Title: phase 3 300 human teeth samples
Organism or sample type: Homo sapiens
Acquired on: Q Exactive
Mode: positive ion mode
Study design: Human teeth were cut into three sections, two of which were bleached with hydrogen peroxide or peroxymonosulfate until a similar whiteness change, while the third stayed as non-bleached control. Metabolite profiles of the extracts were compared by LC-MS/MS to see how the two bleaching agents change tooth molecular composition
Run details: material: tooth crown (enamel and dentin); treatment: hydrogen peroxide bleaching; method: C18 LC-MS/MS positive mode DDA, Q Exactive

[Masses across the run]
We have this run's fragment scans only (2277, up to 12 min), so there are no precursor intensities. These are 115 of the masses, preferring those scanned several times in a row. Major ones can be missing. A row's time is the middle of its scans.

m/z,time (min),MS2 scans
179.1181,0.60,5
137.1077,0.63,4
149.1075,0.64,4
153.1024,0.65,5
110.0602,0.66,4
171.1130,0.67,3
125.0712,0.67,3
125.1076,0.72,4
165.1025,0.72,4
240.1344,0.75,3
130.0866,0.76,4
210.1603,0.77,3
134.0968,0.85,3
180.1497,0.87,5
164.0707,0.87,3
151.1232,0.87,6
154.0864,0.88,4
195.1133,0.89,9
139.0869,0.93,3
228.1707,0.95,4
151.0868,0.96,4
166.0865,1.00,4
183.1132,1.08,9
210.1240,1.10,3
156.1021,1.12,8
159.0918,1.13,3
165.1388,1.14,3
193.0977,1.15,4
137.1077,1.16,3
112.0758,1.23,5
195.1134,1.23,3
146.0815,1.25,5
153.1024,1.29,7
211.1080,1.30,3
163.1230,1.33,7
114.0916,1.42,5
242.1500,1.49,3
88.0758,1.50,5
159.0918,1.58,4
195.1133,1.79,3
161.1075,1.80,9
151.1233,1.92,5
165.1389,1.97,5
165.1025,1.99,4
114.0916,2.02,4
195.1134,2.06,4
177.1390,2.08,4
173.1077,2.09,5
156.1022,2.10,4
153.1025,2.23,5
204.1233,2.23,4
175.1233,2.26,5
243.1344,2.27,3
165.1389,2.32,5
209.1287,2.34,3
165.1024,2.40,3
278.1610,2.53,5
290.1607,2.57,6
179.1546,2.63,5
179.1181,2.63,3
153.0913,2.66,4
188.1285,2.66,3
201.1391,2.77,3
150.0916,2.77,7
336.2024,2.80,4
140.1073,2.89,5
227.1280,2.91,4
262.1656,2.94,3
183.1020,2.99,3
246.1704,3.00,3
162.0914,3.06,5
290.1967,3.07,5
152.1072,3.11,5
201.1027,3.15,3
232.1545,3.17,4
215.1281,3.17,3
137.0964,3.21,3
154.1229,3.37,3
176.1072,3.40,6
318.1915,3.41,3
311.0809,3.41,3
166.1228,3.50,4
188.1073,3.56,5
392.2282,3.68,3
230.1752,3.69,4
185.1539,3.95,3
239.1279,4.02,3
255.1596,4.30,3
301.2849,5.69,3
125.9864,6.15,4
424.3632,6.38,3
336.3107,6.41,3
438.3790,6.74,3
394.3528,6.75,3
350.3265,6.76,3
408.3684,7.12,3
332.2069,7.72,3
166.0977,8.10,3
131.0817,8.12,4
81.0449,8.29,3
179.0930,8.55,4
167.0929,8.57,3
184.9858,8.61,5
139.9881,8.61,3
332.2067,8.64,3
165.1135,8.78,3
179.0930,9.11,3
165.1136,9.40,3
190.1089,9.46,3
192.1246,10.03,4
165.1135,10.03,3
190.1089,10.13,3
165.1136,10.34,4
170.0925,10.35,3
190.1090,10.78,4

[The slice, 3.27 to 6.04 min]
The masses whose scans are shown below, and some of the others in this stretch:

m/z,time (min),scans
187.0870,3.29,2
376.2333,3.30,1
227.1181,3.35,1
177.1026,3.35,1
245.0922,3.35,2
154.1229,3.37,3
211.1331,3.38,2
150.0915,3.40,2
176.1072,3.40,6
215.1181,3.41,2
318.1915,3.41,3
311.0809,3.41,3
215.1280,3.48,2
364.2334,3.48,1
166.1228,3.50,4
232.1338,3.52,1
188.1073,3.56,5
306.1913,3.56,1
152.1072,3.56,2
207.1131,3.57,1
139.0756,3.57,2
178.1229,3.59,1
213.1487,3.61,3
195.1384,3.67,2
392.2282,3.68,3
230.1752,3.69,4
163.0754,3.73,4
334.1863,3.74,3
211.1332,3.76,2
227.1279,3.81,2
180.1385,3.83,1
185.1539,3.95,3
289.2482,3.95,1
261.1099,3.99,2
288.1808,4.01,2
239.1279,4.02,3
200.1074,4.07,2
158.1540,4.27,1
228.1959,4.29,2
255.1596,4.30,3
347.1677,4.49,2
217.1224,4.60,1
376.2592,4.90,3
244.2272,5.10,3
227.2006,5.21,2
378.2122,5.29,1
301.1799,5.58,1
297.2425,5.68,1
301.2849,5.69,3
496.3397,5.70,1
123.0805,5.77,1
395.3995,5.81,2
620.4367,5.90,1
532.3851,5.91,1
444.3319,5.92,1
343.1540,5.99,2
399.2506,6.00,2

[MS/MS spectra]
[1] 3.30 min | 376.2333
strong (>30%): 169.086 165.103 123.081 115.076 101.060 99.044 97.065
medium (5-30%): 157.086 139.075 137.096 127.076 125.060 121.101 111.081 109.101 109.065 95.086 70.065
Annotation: Likely formula C18H30O7 ([M+NH4]+, ion C18H34NO7+).
Fragment ions: 169.086 C9H13O3+ | 157.086 C8H13O3+ | 139.075 C8H11O2+ | 137.096 C9H13O+ | 127.076 C7H11O2+ | 125.060 C7H9O2+ | 123.081 C8H11O+ | 121.101 C9H13+ | 115.076 C6H11O2+ | 111.081 C7H11O+ | 109.101 C8H13+ | 109.065 C7H9O+ | 101.060 C5H9O2+ | 99.044 C5H7O2+ | 97.065 C6H9O+ | 95.086 C7H11+

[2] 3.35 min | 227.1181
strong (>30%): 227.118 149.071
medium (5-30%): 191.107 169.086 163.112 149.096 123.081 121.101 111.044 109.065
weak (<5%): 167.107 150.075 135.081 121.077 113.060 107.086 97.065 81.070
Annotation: The ion is C14H15N2O+.
Fragment ions: 227.118 C14H15N2O+ precursor | 149.096 C10H13O+ | 149.071 C8H9N2O+ | 135.081 C9H11O+ | 123.081 C8H11O+ | 109.065 C7H9O+

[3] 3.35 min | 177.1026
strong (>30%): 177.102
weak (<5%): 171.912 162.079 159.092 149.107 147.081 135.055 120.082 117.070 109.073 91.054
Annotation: Likely formula C10H12N2O ([M+H]+, ion C10H13N2O+).
Fragment ions: 177.102 C10H13N2O+ precursor | 162.079 C9H10N2O+• | 159.092 C10H11N2+ | 149.107 C9H13N2+ | 135.055 C7H7N2O+ | 120.082 C8H10N+ | 117.070 C9H9+ | 91.054 C7H7+

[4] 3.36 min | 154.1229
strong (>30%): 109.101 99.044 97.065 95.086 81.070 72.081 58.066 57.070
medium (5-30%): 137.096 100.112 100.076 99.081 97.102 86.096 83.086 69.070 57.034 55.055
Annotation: The ion is C9H16NO+.
Fragment ions: 137.096 C9H13O+ | 109.101 C8H13+ | 100.112 C6H14N+ | 100.076 C5H10NO+ | 99.081 C6H11O+ | 97.102 C7H13+ | 97.065 C6H9O+ | 95.086 C7H11+ | 86.096 C5H12N+ | 83.086 C6H11+ | 81.070 C6H9+ | 72.081 C4H10N+ | 69.070 C5H9+ | 58.066 C3H8N+ | 57.070 C4H9+ | 57.034 C3H5O+ | 55.055 C4H7+

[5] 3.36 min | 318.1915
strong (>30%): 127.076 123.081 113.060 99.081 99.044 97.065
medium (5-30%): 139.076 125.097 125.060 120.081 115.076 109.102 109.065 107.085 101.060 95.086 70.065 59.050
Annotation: Likely formula C15H24O6 ([M+NH4]+, ion C15H28NO6+).
Fragment ions: 139.076 C8H11O2+ | 127.076 C7H11O2+ | 125.097 C8H13O+ | 125.060 C7H9O2+ | 123.081 C8H11O+ | 115.076 C6H11O2+ | 113.060 C6H9O2+ | 109.102 C8H13+ | 109.065 C7H9O+ | 107.085 C8H11+ | 101.060 C5H9O2+ | 99.081 C6H11O+ | 99.044 C5H7O2+ | 97.065 C6H9O+ | 95.086 C7H11+ | 59.050 C3H7O+

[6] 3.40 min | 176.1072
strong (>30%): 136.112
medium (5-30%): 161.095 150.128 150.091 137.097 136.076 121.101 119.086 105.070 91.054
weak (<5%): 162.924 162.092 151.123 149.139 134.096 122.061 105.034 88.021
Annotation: The ion is C11H14NO+.
Fragment ions: 162.092 C10H12NO+ | 150.091 C9H12NO+ | 137.097 C9H13O+ | 136.076 C8H10NO+ | 134.096 C9H12N+ | 122.061 C7H8NO+ | 121.101 C9H13+ | 119.086 C9H11+ | 105.070 C8H9+ | 105.034 C7H5O+ | 91.054 C7H7+

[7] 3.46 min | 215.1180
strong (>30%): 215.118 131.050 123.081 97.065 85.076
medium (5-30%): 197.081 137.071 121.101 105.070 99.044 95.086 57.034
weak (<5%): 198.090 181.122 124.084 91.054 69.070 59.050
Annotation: The ion is C13H15N2O+.
Fragment ions: 215.118 C13H15N2O+ precursor | 137.071 C7H9N2O+ | 131.050 C9H7O+ | 123.081 C8H11O+ | 121.101 C9H13+ | 105.070 C8H9+ | 97.065 C6H9O+ | 95.086 C7H11+ | 91.054 C7H7+ | 85.076 C4H9N2+ | 69.070 C5H9+ | 59.050 C3H7O+ | 57.034 C3H5O+

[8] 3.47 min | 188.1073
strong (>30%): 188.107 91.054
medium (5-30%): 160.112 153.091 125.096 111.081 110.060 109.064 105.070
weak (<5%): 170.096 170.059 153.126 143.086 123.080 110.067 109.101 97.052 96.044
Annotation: The ion is C12H14NO+.
Fragment ions: 188.107 C12H14NO+ precursor | 170.096 C12H12N+ | 160.112 C11H14N+ | 143.086 C11H11+ | 123.080 C8H11O+ | 111.081 C7H11O+ | 110.060 C6H8NO+ | 109.064 C7H9O+ | 105.070 C8H9+ | 96.044 C5H6NO+ | 91.054 C7H7+

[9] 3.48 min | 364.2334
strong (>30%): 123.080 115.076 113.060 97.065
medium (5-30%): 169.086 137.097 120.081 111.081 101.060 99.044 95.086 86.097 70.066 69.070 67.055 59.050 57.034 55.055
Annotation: Likely formula C17H30O7 ([M+NH4]+, ion C17H34NO7+).
Fragment ions: 169.086 C9H13O3+ | 137.097 C9H13O+ | 123.080 C8H11O+ | 115.076 C6H11O2+ | 113.060 C6H9O2+ | 111.081 C7H11O+ | 101.060 C5H9O2+ | 99.044 C5H7O2+ | 97.065 C6H9O+ | 95.086 C7H11+ | 69.070 C5H9+ | 67.055 C5H7+ | 59.050 C3H7O+ | 57.034 C3H5O+ | 55.055 C4H7+

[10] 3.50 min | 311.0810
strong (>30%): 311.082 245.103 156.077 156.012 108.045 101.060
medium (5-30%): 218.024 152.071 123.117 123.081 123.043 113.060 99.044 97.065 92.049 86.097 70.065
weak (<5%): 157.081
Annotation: Formula C12H14N4O4S, ion [M+H]+. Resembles Sulfadimethoxine (COc1cc(NS(=O)(=O)c2ccc(N)cc2)nc(OC)n1) but not peak for peak; possibly an isomer. Could also be Sulfadoxine (COc1ncnc(NS(=O)(=O)c2ccc(N)cc2)c1OC). (Benzenoids > Benzene and substituted derivatives).
Fragment ions: 311.082 C12H15N4O4S+ precursor | 245.103 C12H13N4O2+ | 218.024 C6H8N3O4S+ | 156.077 C6H10N3O2+ | 156.012 C6H6NO2S+ | 108.045 C6H6NO+ | 92.049 C6H6N+

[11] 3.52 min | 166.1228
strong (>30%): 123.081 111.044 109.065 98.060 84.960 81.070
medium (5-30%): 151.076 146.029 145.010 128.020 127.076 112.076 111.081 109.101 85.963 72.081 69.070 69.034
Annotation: The ion is C10H16NO+.
Fragment ions: 123.081 C8H11O+ | 112.076 C6H10NO+ | 111.081 C7H11O+ | 109.101 C8H13+ | 109.065 C7H9O+ | 98.060 C5H8NO+ | 81.070 C6H9+ | 72.081 C4H10N+ | 69.070 C5H9+ | 69.034 C4H5O+

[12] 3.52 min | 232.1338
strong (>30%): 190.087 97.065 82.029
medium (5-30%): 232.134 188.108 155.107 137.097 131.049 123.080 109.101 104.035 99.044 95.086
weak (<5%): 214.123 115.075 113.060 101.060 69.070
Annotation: The ion is C14H18NO2+.
Fragment ions: 232.134 C14H18NO2+ precursor | 214.123 C14H16NO+ | 190.087 C11H12NO2+ | 155.107 C9H15O2+ | 137.097 C9H13O+ | 131.049 C9H7O+ | 123.080 C8H11O+ | 115.075 C6H11O2+ | 113.060 C6H9O2+ | 109.101 C8H13+ | 101.060 C5H9O2+ | 99.044 C5H7O2+ | 97.065 C6H9O+ | 95.086 C7H11+ | 82.029 C4H4NO+ | 69.070 C5H9+

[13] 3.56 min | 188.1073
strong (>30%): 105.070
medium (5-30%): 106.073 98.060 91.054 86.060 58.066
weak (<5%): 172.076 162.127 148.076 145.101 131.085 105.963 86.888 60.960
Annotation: The ion is C12H14NO+.
Fragment ions: 131.085 C10H11+ | 105.070 C8H9+ | 98.060 C5H8NO+ | 91.054 C7H7+ | 86.060 C4H8NO+ | 58.066 C3H8N+

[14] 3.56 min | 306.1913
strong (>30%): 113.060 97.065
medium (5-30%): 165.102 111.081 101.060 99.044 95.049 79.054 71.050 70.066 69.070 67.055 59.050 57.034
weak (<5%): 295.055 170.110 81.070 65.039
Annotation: Likely formula C14H24O6 ([M+NH4]+, ion C14H28NO6+).
Fragment ions: 113.060 C6H9O2+ | 111.081 C7H11O+ | 101.060 C5H9O2+ | 99.044 C5H7O2+ | 97.065 C6H9O+ | 95.049 C6H7O+ | 79.054 C6H7+ | 71.050 C4H7O+ | 69.070 C5H9+ | 67.055 C5H7+ | 59.050 C3H7O+ | 57.034 C3H5O+

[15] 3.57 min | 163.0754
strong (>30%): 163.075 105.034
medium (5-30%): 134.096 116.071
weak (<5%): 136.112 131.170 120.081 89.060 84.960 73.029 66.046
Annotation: The ion is C10H11O2+.
Fragment ions: 163.075 C10H11O2+ precursor | 105.034 C7H5O+
Possible structures for C10H10O2 [M+H]+ (probability): 0.48 Benzoylacetone, CC(=O)CC(=O)c1ccccc1 | 0.10 Allyl benzoate, C=CCOC(=O)c1ccccc1 | 0.42 something else

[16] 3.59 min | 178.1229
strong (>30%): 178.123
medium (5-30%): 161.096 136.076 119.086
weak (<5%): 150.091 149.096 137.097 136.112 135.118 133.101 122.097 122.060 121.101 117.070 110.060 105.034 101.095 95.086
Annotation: The ion is C11H16NO+.
Fragment ions: 178.123 C11H16NO+ precursor | 161.096 C11H13O+ | 150.091 C9H12NO+ | 149.096 C10H13O+ | 137.097 C9H13O+ | 136.112 C9H14N+ | 136.076 C8H10NO+ | 135.118 C10H15+ | 133.101 C10H13+ | 122.097 C8H12N+ | 122.060 C7H8NO+ | 121.101 C9H13+ | 119.086 C9H11+ | 117.070 C9H9+ | 110.060 C6H8NO+ | 105.034 C7H5O+ | 95.086 C7H11+

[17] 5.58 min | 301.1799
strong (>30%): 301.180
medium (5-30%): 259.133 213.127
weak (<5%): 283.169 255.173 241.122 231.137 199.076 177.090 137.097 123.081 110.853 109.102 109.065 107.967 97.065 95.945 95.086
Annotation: The ion is C19H25O3+. Class: Prenol lipids.
Fragment ions: 301.180 C19H25O3+ precursor | 283.169 C19H23O2+ | 259.133 C16H19O3+ | 241.122 C16H17O2+ | 213.127 C15H17O+ | 199.076 C13H11O2+ | 137.097 C9H13O+ | 123.081 C8H11O+ | 109.102 C8H13+ | 109.065 C7H9O+ | 97.065 C6H9O+ | 95.086 C7H11+

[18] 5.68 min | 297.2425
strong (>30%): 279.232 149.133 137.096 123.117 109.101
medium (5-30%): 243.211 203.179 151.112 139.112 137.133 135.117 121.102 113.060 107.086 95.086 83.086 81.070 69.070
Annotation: The ion is C18H33O3+.
Fragment ions: 279.232 C18H31O2+ | 243.211 C18H27+ | 203.179 C15H23+ | 151.112 C10H15O+ | 149.133 C11H17+ | 139.112 C9H15O+ | 137.133 C10H17+ | 137.096 C9H13O+ | 135.117 C10H15+ | 123.117 C9H15+ | 121.102 C9H13+ | 113.060 C6H9O2+ | 109.101 C8H13+ | 107.086 C8H11+ | 95.086 C7H11+ | 83.086 C6H11+ | 81.070 C6H9+ | 69.070 C5H9+

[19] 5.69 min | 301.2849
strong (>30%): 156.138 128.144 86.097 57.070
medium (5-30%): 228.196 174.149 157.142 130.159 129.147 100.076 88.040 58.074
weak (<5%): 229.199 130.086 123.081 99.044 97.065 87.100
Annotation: Likely formula C17H36N2O2 ([M+H]+, ion C17H37N2O2+).
Fragment ions: 228.196 C13H26NO2+ | 174.149 C9H20NO2+ | 156.138 C9H18NO+ | 130.159 C8H20N+ | 128.144 C8H18N+ | 100.076 C5H10NO+ | 88.040 C3H6NO2+ | 86.097 C5H12N+ | 57.070 C4H9+

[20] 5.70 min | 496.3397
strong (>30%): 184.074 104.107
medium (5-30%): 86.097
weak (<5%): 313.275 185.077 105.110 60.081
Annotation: Level 3: LPC 16:0 | C24H50NO7P | [M+H]+.
Fragment ions: 184.074 C5H15NO4P+ | 104.107 C5H14NO+ | 86.097 C5H12N+

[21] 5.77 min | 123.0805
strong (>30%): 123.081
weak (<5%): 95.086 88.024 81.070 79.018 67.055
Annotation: Likely formula C8H10O ([M+H]+, ion C8H11O+).
Fragment ions: 123.081 C8H11O+ precursor | 95.086 C7H11+ | 81.070 C6H9+ | 79.018 C5H3O+ | 67.055 C5H7+
Possible structures for C8H10O [M+H]+ (probability): 0.26 2-Phenylethanol, OCCc1ccccc1 | 0.10 4-Methylbenzyl alcohol, Cc1ccc(CO)cc1 | 0.04 5-ethylidene-7-oxabicyclo[2.2.1]hept-2-ene, CC=C1CC2C=CC1O2 | 0.60 something else

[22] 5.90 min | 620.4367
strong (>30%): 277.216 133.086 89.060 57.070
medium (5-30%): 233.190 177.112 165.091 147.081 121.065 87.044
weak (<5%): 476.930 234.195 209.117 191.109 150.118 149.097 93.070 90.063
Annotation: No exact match. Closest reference: Nonoxynol-9, CCCCCCCCCc1ccc(OCCOCCOCCOCCOCCOCCOCCOCCOCCO)cc1 ([M+NH4]+ 634.4525), shifted by -14.0157 (-CH2). 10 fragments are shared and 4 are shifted. So [M+NH4]+ of C32H58O10. Probably one CH2 fewer (demethylated form or lower homolog); the site is not known. The scaffold is a hypothesis.
Fragment ions: 277.216 C18H29O2+ | 233.190 C16H25O+ | 209.117 C12H17O3+ | 177.112 C8H17O4+ | 165.091 C10H13O2+ | 149.097 C10H13O+ | 147.081 C10H11O+ | 133.086 C6H13O3+ | 121.065 C8H9O+ | 93.070 C7H9+ | 89.060 C4H9O2+ | 87.044 C4H7O2+ | 57.070 C4H9+

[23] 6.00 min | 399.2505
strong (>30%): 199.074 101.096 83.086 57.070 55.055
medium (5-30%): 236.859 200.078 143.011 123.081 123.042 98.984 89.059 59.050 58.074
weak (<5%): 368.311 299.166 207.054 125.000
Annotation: Level 2: Tri(butoxyethyl)phosphate | C18H39O7P | [M+H]+ | CCCCOCCOP(=O)(OCCOCCCC)OCCOCCCC. Compound class: Organic phosphoric acids and derivatives.
Fragment ions: 199.074 C6H16O5P+ | 143.011 C2H8O5P+ | 125.000 C2H6O4P+ | 101.096 C6H13O+ | 98.984 H4O4P+ | 89.059 C4H9O2+ | 83.086 C6H11+ | 59.050 C3H7O+ | 57.070 C4H9+ | 55.055 C4H7+

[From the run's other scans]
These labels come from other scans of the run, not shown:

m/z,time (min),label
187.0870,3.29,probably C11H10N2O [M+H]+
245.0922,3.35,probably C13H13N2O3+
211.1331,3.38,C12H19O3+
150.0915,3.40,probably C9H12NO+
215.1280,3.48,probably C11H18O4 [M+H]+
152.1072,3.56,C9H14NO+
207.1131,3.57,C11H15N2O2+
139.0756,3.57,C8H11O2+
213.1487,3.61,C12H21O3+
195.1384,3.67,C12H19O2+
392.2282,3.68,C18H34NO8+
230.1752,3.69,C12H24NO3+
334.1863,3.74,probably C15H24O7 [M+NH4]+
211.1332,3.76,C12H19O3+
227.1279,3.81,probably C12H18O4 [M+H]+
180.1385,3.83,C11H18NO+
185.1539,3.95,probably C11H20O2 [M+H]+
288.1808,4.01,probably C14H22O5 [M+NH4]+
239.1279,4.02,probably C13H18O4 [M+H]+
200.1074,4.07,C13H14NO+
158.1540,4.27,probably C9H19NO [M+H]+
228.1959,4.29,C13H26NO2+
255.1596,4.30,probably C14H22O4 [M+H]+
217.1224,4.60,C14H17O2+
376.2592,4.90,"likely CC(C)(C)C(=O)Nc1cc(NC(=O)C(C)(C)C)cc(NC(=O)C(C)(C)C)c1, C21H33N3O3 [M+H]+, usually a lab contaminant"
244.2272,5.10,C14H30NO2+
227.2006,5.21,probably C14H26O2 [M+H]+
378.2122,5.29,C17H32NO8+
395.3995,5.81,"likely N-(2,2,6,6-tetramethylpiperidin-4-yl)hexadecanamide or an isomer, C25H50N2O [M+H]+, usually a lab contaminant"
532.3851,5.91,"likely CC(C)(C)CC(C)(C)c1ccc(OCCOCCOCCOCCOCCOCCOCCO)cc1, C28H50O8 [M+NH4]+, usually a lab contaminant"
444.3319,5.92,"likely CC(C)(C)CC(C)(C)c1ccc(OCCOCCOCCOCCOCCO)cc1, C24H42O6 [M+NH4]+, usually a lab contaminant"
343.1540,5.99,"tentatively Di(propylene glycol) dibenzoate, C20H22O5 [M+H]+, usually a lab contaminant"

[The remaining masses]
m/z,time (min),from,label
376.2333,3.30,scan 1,probably C18H30O7 [M+NH4]+
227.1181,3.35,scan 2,C14H15N2O+
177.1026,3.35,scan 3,probably C10H12N2O [M+H]+
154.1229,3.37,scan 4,C9H16NO+
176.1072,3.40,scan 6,C11H14NO+
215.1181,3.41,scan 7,C13H15N2O+
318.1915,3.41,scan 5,probably C15H24O6 [M+NH4]+
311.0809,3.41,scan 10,"tentatively Sulfadimethoxine or an isomer, C12H14N4O4S [M+H]+, often an added standard"
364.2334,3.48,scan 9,probably C17H30O7 [M+NH4]+
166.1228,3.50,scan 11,C10H16NO+
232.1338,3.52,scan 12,C14H18NO2+
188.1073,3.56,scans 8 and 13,C12H14NO+
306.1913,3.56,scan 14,probably C14H24O6 [M+NH4]+
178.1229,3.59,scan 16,C11H16NO+
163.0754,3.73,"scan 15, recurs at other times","C10H11O2+ (perhaps background, or a peak's tail)"
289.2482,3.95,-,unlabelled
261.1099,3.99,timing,probably [M+Na]+ of the molecule that gives 239.1279 (C13H18O4)
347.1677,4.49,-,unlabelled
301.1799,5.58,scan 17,C19H25O3+
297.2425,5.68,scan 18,C18H33O3+
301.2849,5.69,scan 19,probably C17H36N2O2 [M+H]+
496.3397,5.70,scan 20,"LPC 16:0, C24H50NO7P [M+H]+"
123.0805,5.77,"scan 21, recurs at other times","probably C8H10O [M+H]+ (perhaps background, or a peak's tail)"
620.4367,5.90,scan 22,"probably C32H58O10 [M+NH4]+, in a PEG-type series, so probably a contaminant"
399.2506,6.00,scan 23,"putatively Tri(butoxyethyl)phosphate, C18H39O7P [M+H]+, usually a lab contaminant"

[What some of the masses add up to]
- At 4.02 min, 2 masses probably come from one molecule, C13H18O4: 239.1279 [M+H]+ and 261.1099 [M+Na]+.